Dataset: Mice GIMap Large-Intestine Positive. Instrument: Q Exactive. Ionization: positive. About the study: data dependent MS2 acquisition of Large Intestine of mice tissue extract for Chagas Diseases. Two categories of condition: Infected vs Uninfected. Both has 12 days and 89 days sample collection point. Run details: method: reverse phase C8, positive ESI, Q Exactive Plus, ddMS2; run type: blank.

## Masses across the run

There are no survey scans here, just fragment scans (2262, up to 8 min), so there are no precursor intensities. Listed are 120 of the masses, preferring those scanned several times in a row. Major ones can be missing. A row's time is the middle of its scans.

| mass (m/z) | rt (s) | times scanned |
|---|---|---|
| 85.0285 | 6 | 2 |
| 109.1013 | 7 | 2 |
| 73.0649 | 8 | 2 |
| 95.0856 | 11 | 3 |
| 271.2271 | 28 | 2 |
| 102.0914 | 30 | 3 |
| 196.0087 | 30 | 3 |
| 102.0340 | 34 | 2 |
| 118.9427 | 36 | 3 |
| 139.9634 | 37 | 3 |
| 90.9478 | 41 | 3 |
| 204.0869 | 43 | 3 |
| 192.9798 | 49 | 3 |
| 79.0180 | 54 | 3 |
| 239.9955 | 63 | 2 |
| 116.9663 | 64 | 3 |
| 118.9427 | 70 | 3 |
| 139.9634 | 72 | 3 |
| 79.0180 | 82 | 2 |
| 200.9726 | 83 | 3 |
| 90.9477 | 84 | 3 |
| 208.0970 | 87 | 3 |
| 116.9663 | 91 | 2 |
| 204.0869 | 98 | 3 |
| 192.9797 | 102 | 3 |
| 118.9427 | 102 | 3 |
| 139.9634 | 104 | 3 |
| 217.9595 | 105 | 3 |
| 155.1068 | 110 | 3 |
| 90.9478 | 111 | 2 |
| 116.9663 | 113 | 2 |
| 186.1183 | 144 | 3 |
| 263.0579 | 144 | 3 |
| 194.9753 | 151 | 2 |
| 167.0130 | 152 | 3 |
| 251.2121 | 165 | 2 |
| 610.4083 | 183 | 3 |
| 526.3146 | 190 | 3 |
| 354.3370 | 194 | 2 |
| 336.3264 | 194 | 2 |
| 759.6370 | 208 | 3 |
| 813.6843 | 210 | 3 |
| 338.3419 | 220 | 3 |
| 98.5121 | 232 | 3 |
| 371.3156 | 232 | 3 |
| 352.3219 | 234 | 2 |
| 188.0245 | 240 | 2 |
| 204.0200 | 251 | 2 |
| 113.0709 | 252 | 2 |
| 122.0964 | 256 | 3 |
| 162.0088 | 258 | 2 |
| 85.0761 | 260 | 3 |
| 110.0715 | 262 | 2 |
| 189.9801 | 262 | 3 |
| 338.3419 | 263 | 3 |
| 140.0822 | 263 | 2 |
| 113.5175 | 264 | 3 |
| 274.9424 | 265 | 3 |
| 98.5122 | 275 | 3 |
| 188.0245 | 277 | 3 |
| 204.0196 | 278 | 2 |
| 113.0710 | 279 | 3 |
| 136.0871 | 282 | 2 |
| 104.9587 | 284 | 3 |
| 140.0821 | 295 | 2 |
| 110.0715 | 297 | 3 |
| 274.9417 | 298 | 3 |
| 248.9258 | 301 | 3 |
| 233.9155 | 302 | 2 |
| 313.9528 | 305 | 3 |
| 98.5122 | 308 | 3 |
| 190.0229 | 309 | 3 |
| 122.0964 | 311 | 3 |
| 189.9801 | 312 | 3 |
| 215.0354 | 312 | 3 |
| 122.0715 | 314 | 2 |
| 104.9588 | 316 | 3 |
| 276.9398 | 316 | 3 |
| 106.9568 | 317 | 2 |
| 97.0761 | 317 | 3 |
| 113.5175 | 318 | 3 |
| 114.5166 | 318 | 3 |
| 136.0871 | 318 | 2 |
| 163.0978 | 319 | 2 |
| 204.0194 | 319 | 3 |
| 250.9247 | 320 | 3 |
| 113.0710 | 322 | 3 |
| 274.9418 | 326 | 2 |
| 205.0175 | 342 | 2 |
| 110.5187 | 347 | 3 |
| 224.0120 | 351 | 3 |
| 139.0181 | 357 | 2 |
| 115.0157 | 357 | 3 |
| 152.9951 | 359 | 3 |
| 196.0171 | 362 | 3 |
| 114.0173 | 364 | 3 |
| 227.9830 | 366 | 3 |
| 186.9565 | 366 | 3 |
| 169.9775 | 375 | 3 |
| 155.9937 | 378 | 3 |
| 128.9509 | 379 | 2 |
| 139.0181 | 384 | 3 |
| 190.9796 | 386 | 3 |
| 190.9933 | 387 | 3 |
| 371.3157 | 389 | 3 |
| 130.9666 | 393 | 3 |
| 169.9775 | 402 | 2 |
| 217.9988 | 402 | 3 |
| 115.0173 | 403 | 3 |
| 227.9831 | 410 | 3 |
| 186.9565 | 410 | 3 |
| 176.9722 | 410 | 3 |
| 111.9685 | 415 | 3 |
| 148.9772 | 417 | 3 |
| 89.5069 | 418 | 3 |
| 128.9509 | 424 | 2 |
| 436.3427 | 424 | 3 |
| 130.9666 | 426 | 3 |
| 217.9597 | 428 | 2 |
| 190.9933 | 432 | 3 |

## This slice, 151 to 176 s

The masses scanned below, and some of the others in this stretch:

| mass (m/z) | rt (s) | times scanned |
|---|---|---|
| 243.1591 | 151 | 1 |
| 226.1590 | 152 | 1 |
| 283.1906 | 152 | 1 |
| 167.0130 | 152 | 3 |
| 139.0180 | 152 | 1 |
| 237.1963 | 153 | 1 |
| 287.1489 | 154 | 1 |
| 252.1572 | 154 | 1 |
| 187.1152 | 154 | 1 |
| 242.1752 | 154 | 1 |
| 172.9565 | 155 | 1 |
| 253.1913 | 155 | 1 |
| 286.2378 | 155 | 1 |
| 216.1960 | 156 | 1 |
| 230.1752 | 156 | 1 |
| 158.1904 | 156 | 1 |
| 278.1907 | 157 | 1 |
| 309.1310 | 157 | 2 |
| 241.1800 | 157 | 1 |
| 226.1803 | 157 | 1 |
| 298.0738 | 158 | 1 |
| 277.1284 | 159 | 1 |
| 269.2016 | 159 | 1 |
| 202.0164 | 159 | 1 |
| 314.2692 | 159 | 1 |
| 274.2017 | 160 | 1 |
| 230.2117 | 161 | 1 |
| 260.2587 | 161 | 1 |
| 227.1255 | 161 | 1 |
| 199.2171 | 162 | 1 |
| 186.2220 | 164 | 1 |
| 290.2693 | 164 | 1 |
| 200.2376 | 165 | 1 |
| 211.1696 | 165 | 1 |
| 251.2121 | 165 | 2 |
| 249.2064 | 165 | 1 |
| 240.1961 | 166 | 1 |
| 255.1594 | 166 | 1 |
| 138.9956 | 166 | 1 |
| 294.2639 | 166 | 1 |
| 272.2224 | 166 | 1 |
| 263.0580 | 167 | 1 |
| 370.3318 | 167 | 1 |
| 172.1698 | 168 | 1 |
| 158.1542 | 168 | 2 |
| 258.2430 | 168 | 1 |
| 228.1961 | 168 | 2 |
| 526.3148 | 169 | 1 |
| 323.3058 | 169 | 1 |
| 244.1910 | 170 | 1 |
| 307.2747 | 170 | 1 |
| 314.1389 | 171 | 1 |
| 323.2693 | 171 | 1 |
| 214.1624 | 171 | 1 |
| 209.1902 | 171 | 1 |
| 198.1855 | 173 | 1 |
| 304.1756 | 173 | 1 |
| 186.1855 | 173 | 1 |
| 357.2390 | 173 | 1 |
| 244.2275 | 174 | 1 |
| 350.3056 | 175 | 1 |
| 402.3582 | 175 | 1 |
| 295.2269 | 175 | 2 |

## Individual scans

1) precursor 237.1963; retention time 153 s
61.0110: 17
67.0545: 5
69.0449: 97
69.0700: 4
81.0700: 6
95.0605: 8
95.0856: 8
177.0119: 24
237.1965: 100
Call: C14H25N2O+; most likely C14H24N2O as [M+H]+. No structure assigned.
Peaks:
  237.1965: C14H25N2O+ (precursor)
  95.0856: C7H11+
  95.0605: C5H7N2+
  81.0700: C6H9+
  69.0700: C5H9+
  69.0449: C3H5N2+
  67.0545: C5H7+

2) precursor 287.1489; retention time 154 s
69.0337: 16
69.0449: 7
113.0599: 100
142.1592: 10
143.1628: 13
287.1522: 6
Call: C14H23O6+; most likely C14H22O6 as [M+H]+. No structure assigned.
Chance of each structure for C14H22O6 [M+H]+:
  C=C(C)C(=O)OCCOCCOCCOC(=O)C(=C)C: 0.38
  none of these: 0.62
Peaks:
  287.1522: C14H23O6+ (precursor)
  113.0599: C6H9O2+
  69.0337: C4H5O+

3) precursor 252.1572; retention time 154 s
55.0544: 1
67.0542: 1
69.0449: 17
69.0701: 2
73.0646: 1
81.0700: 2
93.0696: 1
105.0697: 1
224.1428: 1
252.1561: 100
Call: Tentative composition C12H23NNaO3+. Another ion of the same compound would help confirm this.

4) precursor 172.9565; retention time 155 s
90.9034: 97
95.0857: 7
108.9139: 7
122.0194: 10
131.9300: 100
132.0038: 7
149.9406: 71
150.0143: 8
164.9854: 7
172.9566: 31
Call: Likely inorganic or metal-containing ion.

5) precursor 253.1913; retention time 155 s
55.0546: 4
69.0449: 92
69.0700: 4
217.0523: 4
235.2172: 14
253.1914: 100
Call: Tentative composition C14H25N2O2+.
Chance of each structure for C14H24N2O2 [M+H]+:
  11-imidazol-1-ylundecanoic acid, O=C(O)CCCCCCCCCCn1ccnc1: 0.11
  none of these: 0.89
Peaks:
  253.1914: C14H25N2O2+ (precursor)
  69.0700: C5H9+
  69.0449: C3H5N2+
  55.0546: C4H7+

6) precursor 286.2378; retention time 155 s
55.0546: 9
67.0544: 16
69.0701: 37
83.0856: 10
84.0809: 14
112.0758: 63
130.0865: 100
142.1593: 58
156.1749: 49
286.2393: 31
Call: Composition C16H32NO3+; not identified further.
Peaks:
  286.2393: C16H32NO3+ (precursor)
  156.1749: C10H22N+
  142.1593: C9H20N+
  130.0865: C6H12NO2+
  112.0758: C6H10NO+
  84.0809: C5H10N+
  83.0856: C6H11+
  69.0701: C5H9+
  67.0544: C5H7+
  55.0546: C4H7+

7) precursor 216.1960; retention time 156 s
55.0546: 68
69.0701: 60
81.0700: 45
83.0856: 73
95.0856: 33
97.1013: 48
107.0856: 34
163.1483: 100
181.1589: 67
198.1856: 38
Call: Composition C12H26NO2+; not identified further.
Peaks:
  198.1856: C12H24NO+ loss of H2O
  181.1589: C12H21O+ loss of H2O + NH3
  163.1483: C12H19+ loss of 2 H2O + NH3
  107.0856: C8H11+
  97.1013: C7H13+
  95.0856: C7H11+
  83.0856: C6H11+
  81.0700: C6H9+
  69.0701: C5H9+
  55.0546: C4H7+

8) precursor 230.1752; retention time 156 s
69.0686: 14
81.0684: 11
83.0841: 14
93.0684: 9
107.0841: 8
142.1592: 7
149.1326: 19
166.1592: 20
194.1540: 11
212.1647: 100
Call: Composition C12H24NO3+; not identified further. Another ion of the same compound would help confirm this.
Peaks:
  212.1647: C12H22NO2+ loss of H2O
  194.1540: C12H20NO+ loss of 2 H2O
  166.1592: C11H20N+ loss of CH2O2 + H2O
  149.1326: C11H17+
  142.1592: C9H20N+ loss of C3H4O3

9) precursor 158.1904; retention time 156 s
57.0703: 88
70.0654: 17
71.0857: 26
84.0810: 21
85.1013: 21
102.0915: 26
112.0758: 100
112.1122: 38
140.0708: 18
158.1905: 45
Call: Tentative composition C10H24N+.

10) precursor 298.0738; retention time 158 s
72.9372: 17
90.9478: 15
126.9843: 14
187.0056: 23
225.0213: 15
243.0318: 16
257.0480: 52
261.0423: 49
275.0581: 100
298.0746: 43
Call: Not annotated.

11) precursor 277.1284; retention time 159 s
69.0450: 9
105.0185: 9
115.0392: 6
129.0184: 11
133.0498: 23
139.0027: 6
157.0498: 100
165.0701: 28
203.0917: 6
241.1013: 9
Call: [M+H]+ of C12H20O7; best candidate, uncertain: Triethyl citrate, CCOC(=O)CC(O)(CC(=O)OCC)C(=O)OCC. Likely class: Carboxylic acids and derivatives.
Chance of each structure for C12H20O7 [M+H]+:
  Triethyl citrate, CCOC(=O)CC(O)(CC(=O)OCC)C(=O)OCC: 0.64
  CCOC(=O)C1OC(C)(OCC)OC1C(=O)OCC: 0.06
  2,5-diethoxy-3-ethoxycarbonyl-5-oxopentanoic acid, CCOC(=O)CC(C(=O)OCC)C(OCC)C(=O)O: 0.04
  none of these: 0.26
Peaks:
  203.0917: C9H15O5+ loss of C3H6O2
  157.0498: C7H9O4+
  133.0498: C5H9O4+
  129.0184: C5H5O4+
  115.0392: C5H7O3+
  105.0185: C3H5O4+

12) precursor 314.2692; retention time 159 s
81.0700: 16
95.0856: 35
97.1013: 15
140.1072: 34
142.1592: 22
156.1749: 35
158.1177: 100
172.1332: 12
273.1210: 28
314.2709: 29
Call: Composition C18H36NO3+; not identified further.
Peaks:
  314.2709: C18H36NO3+ (precursor)
  172.1332: C9H18NO2+
  158.1177: C8H16NO2+
  156.1749: C10H22N+
  142.1592: C9H20N+
  140.1072: C8H14NO+
  97.1013: C7H13+
  95.0856: C7H11+
  81.0700: C6H9+

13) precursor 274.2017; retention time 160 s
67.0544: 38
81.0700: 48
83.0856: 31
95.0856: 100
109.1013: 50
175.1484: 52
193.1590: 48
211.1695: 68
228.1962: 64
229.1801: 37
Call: Composition C14H28NO4+; not identified further.
Peaks:
  229.1801: C13H25O3+ loss of CH3NO
  228.1962: C13H26NO2+ loss of CH2O2
  211.1695: C13H23O2+ loss of CH5NO2
  193.1590: C13H21O+
  175.1484: C13H19+
  109.1013: C8H13+
  95.0856: C7H11+
  83.0856: C6H11+
  81.0700: C6H9+
  67.0544: C5H7+

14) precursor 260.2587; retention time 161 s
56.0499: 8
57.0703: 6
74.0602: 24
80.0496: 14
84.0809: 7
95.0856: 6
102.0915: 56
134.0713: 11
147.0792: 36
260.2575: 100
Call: C15H34NO2+; most likely C15H33NO2 as [M+H]+. No structure assigned.
Peaks:
  260.2575: C15H34NO2+ (precursor)
  102.0915: C5H12NO+
  95.0856: C7H11+
  84.0809: C5H10N+
  74.0602: C3H8NO+
  57.0703: C4H9+
  56.0499: C3H6N+

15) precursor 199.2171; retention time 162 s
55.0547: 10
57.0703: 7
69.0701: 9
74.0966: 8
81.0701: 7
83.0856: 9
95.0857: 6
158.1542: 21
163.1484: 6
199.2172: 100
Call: Tentative composition C12H27N2+. Another ion of the same compound would help confirm this.
Peaks:
  199.2172: C12H27N2+ (precursor)
  95.0857: C7H11+
  83.0856: C6H11+
  81.0701: C6H9+
  74.0966: C4H12N+
  69.0701: C5H9+
  57.0703: C4H9+
  55.0547: C4H7+

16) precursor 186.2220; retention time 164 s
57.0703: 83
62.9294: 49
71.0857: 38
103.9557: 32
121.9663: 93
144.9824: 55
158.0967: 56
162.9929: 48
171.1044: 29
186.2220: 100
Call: Tentative composition C12H28N+.

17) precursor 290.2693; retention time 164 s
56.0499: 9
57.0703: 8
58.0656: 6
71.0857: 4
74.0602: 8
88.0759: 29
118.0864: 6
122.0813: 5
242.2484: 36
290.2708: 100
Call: C16H36NO3+; most likely C16H35NO3 as [M+H]+. No structure assigned. Likely class: Organonitrogen compounds.
Chance of each structure for C16H35NO3 [M+H]+:
  N,N-bis(2-hydroxyethyl)dodecan-1-amine oxide, CCCCCCCCCCCC[N+]([O-])(CCO)CCO: 0.49
  none of these: 0.51
Peaks:
  290.2708: C16H36NO3+ (precursor)
  242.2484: C15H32NO+ loss of CH4O2
  122.0813: C4H12NO3+
  118.0864: C5H12NO2+
  88.0759: C4H10NO+
  74.0602: C3H8NO+
  71.0857: C5H11+
  58.0656: C3H8N+
  57.0703: C4H9+
  56.0499: C3H6N+

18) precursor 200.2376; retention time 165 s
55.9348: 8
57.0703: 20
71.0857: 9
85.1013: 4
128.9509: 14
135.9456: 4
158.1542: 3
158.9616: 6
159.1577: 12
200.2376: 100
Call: Tentative composition C13H30N+.

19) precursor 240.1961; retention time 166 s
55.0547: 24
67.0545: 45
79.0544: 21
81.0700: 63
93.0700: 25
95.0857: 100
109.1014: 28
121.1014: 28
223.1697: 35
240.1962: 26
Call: Composition C14H26NO2+; not identified further.
Peaks:
  240.1962: C14H26NO2+ (precursor)
  223.1697: C14H23O2+ loss of NH3
  121.1014: C9H13+
  109.1014: C8H13+
  95.0857: C7H11+
  93.0700: C7H9+
  81.0700: C6H9+
  79.0544: C6H7+
  67.0545: C5H7+
  55.0547: C4H7+

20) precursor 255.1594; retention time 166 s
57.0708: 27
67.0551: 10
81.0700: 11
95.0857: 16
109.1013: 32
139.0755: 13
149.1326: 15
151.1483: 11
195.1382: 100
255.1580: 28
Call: C14H23O4+; most likely C14H22O4 as [M+H]+. No structure assigned.
Peaks:
  255.1580: C14H23O4+ (precursor)
  195.1382: C12H19O2+ loss of C2H4O2
  151.1483: C11H19+
  149.1326: C11H17+
  139.0755: C8H11O2+
  109.1013: C8H13+
  95.0857: C7H11+
  81.0700: C6H9+
  67.0551: C5H7+
  57.0708: C4H9+

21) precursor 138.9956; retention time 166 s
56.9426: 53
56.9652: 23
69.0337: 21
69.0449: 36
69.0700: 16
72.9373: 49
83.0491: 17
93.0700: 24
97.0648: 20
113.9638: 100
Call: Likely inorganic or metal-containing ion.

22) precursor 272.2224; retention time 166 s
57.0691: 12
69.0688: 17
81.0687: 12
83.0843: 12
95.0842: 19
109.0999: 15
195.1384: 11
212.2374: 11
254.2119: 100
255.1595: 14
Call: Composition C15H30NO3+; not identified further. Another ion of the same compound would help confirm this.
Peaks:
  254.2119: C15H28NO2+ loss of H2O
  195.1384: C12H19O2+
  57.0691: C4H9+

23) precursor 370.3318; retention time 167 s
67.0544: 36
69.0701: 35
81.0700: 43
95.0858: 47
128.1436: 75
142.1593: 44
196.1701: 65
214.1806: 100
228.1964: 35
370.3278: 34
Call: C22H44NO3+; most likely C22H43NO3 as [M+H]+. No structure assigned.
Peaks:
  370.3278: C22H44NO3+ (precursor)
  228.1964: C13H26NO2+
  214.1806: C12H24NO2+
  196.1701: C12H22NO+
  142.1593: C9H20N+
  128.1436: C8H18N+
  95.0858: C7H11+
  81.0700: C6H9+
  69.0701: C5H9+
  67.0544: C5H7+

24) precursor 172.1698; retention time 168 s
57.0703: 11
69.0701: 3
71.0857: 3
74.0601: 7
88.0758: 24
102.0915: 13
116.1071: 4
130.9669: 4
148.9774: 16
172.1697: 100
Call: C10H22NO+; most likely C10H21NO as [M+H]+. No structure assigned.
Chance of each structure for C10H21NO [M+H]+:
  Decanamide, CCCCCCCCCC(N)=O: 0.49
  none of these: 0.51
Peaks:
  172.1697: C10H22NO+ (precursor)
  116.1071: C6H14NO+ loss of C4H8
  102.0915: C5H12NO+ loss of C5H10
  88.0758: C4H10NO+ loss of C6H12
  74.0601: C3H8NO+ loss of C7H14
  71.0857: C5H11+
  69.0701: C5H9+
  57.0703: C4H9+

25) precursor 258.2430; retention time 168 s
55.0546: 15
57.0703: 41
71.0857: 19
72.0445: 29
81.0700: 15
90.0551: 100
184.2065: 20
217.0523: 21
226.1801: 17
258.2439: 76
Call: C15H32NO2+; most likely C15H31NO2 as [M+H]+. No structure assigned.
Peaks:
  258.2439: C15H32NO2+ (precursor)
  184.2065: C12H26N+ loss of C3H6O2
  90.0551: C3H8NO2+
  81.0700: C6H9+
  72.0445: C3H6NO+
  71.0857: C5H11+
  57.0703: C4H9+
  55.0546: C4H7+

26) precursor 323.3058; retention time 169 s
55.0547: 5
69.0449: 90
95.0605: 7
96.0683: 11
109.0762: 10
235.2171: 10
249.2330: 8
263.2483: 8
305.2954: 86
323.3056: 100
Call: C20H39N2O+; most likely C20H38N2O as [M+H]+. No structure assigned.
Peaks:
  323.3056: C20H39N2O+ (precursor)
  305.2954: C20H37N2+ loss of H2O
  263.2483: C17H31N2+ loss of C3H8O
  249.2330: C16H29N2+ loss of C4H10O
  235.2171: C15H27N2+ loss of C5H12O
  109.0762: C6H9N2+
  95.0605: C5H7N2+
  69.0449: C3H5N2+
  55.0547: C4H7+

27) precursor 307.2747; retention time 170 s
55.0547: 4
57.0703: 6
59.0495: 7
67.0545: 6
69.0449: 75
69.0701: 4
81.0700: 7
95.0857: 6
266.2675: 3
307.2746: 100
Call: Tentative composition C19H35N2O+.
Peaks:
  307.2746: C19H35N2O+ (precursor)
  95.0857: C7H11+
  81.0700: C6H9+
  69.0701: C5H9+
  69.0449: C3H5N2+
  67.0545: C5H7+
  59.0495: C3H7O+
  57.0703: C4H9+
  55.0547: C4H7+

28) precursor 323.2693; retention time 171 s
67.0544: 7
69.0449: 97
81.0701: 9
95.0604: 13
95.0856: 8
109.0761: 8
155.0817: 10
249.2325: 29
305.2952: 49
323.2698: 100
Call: Fragments with one fitting formula: 155.0817 C7H11N2O2+, 109.0761 C6H9N2+, 95.0856 C7H11+, 95.0604 C5H7N2+, 81.0701 C6H9+, 69.0449 C3H5N2+, 67.0544 C5H7+.

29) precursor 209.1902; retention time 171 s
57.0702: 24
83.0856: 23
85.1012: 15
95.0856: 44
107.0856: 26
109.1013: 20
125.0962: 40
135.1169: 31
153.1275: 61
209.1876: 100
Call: [M+H-H2O]+, C14H26O2, CC(C)CC(C)(O)C#CC(C)(O)CC(C)C, 2,4,7,9-Tetramethyl-5-decyne-4,7-diol [level 2]. (Organooxygen compounds).
Peaks:
  153.1275: C10H17O+ loss of C4H8
  135.1169: C10H15+ loss of C4H10O
  125.0962: C8H13O+ from *C#CC(C)(O)CC(C)C
  109.1013: C8H13+
  107.0856: C8H11+
  95.0856: C7H11+
  85.1012: C6H13+
  83.0856: C6H11+
  57.0702: C4H9+ from *CC(C)C

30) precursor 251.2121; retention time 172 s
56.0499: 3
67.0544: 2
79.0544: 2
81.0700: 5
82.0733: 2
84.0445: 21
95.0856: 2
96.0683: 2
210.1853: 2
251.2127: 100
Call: Tentative composition C15H27N2O+. Another ion of the same compound would help confirm this.
Peaks:
  251.2127: C15H27N2O+ (precursor)
  210.1853: C13H24NO+ loss of C2H3N
  95.0856: C7H11+
  84.0445: C4H6NO+
  81.0700: C6H9+
  79.0544: C6H7+
  67.0544: C5H7+
  56.0499: C3H6N+

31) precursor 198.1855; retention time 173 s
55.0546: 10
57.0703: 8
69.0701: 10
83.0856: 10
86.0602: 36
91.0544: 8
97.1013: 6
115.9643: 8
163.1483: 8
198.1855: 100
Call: C12H24NO+; most likely C12H23NO as [M+H]+. No structure assigned.
Peaks:
  198.1855: C12H24NO+ (precursor)
  163.1483: C12H19+ loss of H2O + NH3
  97.1013: C7H13+
  91.0544: C7H7+
  86.0602: C4H8NO+
  83.0856: C6H11+
  69.0701: C5H9+
  57.0703: C4H9+
  55.0546: C4H7+

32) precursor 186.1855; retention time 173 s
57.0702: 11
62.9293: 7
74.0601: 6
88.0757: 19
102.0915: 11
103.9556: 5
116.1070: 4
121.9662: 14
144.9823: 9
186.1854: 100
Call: Tentatively undecanamide, CCCCCCCCCCC(N)=O or a related isomer (C11H23NO, [M+H]+).
Peaks:
  186.1854: C11H24NO+ (precursor)
  116.1070: C6H14NO+ loss of C5H10
  102.0915: C5H12NO+ loss of C6H12
  88.0757: C4H10NO+ loss of C7H14
  74.0601: C3H8NO+
  57.0702: C4H9+

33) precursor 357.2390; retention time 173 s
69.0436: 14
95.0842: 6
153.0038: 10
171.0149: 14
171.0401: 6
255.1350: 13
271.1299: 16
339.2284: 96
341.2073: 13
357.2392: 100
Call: Losses from the precursor: H2O to 339.2284. Ranked ion formulas (unconfirmed): C18H33N2O5+, score 0.94. If right, neutral C18H32N2O5, [M+H]+. If C18H33N2O5+: assigned product ions: 341.2073 C17H29N2O5+, 339.2284 C18H31N2O4+, 271.1299 C12H19N2O5+, 255.1350 C12H19N2O4+, 171.0401 C6H7N2O4+.

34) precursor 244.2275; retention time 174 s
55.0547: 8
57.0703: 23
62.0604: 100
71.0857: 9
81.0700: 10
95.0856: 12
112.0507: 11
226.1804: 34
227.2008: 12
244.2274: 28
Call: [M+H]+ of NAE 12:0, C14H29NO2 (rule-based lipid annotation). Branching and the place of the chain on the backbone are not determined.
Peaks:
  244.2274: C14H30NO2+ (precursor)
  227.2008: C14H27O2+ loss of NH3
  95.0856: C7H11+
  81.0700: C6H9+
  71.0857: C5H11+
  62.0604: C2H8NO+
  57.0703: C4H9+
  55.0547: C4H7+

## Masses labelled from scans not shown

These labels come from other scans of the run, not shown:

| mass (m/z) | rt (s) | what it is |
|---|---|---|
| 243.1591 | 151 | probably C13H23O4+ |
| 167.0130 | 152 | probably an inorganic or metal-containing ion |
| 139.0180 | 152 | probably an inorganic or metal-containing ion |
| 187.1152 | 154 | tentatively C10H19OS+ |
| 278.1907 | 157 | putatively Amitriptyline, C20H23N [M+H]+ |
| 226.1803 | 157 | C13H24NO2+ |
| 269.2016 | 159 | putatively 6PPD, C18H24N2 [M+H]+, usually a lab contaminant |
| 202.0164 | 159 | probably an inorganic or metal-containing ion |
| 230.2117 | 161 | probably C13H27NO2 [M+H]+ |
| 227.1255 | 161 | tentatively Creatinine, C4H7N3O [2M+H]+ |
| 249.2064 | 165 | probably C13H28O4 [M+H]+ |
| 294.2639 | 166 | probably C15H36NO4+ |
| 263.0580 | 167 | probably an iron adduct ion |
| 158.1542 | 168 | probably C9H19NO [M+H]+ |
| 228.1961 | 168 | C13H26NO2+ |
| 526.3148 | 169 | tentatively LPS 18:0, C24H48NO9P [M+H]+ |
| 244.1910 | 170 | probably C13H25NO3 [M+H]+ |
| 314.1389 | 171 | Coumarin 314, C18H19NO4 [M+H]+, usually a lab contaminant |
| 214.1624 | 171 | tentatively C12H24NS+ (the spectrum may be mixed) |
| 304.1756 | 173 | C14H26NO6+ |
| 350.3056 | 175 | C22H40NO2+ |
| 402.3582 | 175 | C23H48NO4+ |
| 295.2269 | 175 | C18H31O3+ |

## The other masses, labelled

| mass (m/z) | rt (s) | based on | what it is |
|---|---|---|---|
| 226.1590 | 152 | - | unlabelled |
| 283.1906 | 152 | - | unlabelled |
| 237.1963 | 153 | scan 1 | probably C14H24N2O [M+H]+ |
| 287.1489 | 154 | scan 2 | probably C14H22O6 [M+H]+ |
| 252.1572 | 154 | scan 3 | tentatively C12H23NNaO3+ |
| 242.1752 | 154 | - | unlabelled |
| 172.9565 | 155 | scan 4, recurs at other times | probably an inorganic or metal-containing ion (perhaps background, or a peak's tail) |
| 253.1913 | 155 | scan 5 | tentatively C14H25N2O2+ |
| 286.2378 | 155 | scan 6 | C16H32NO3+ |
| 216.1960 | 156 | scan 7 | C12H26NO2+ |
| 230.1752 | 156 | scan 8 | probably C12H24NO3+ |
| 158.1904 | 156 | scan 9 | tentatively C10H24N+ |
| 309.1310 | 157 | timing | probably [M+Na]+ of the molecule that gives 287.1489 (C14H22O6) |
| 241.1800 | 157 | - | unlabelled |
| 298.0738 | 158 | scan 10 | unlabelled |
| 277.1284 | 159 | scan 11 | tentatively Triethyl citrate, C12H20O7 [M+H]+, usually a lab contaminant |
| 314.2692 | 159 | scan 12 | C18H36NO3+ |
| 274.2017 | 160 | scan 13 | C14H28NO4+ |
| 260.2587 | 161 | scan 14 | probably C15H33NO2 [M+H]+ |
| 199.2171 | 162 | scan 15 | tentatively C12H27N2+ |
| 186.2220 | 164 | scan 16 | tentatively C12H28N+ |
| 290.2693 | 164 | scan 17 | probably C16H35NO3 [M+H]+ |
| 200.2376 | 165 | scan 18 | tentatively C13H30N+ |
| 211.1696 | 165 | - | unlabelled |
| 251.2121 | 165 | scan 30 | tentatively C15H27N2O+ |
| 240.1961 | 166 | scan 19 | C14H26NO2+ |
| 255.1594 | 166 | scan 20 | probably C14H22O4 [M+H]+ |
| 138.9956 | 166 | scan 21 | probably an inorganic or metal-containing ion |
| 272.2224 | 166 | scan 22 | probably C15H30NO3+ |
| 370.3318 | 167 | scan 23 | probably C22H43NO3 [M+H]+ |
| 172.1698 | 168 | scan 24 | probably C10H21NO [M+H]+ |
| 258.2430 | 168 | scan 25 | probably C15H31NO2 [M+H]+ |
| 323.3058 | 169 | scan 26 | probably C20H38N2O [M+H]+ |
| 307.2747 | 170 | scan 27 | tentatively C19H35N2O+ |
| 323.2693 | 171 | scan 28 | unlabelled |
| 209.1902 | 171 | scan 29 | putatively 2,4,7,9-Tetramethyl-5-decyne-4,7-diol, C14H26O2 [M+H-H2O]+, usually a lab contaminant |
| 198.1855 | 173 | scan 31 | probably C12H23NO [M+H]+ |
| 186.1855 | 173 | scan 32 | tentatively undecanamide or an isomer, C11H23NO [M+H]+ |
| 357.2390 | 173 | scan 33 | unlabelled |
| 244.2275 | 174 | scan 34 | NAE 12:0, C14H29NO2 [M+H]+ |

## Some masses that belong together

- At 154 s, 2 masses probably come from one molecule, C14H22O6: 287.1489 [M+H]+ and 309.1310 [M+Na]+.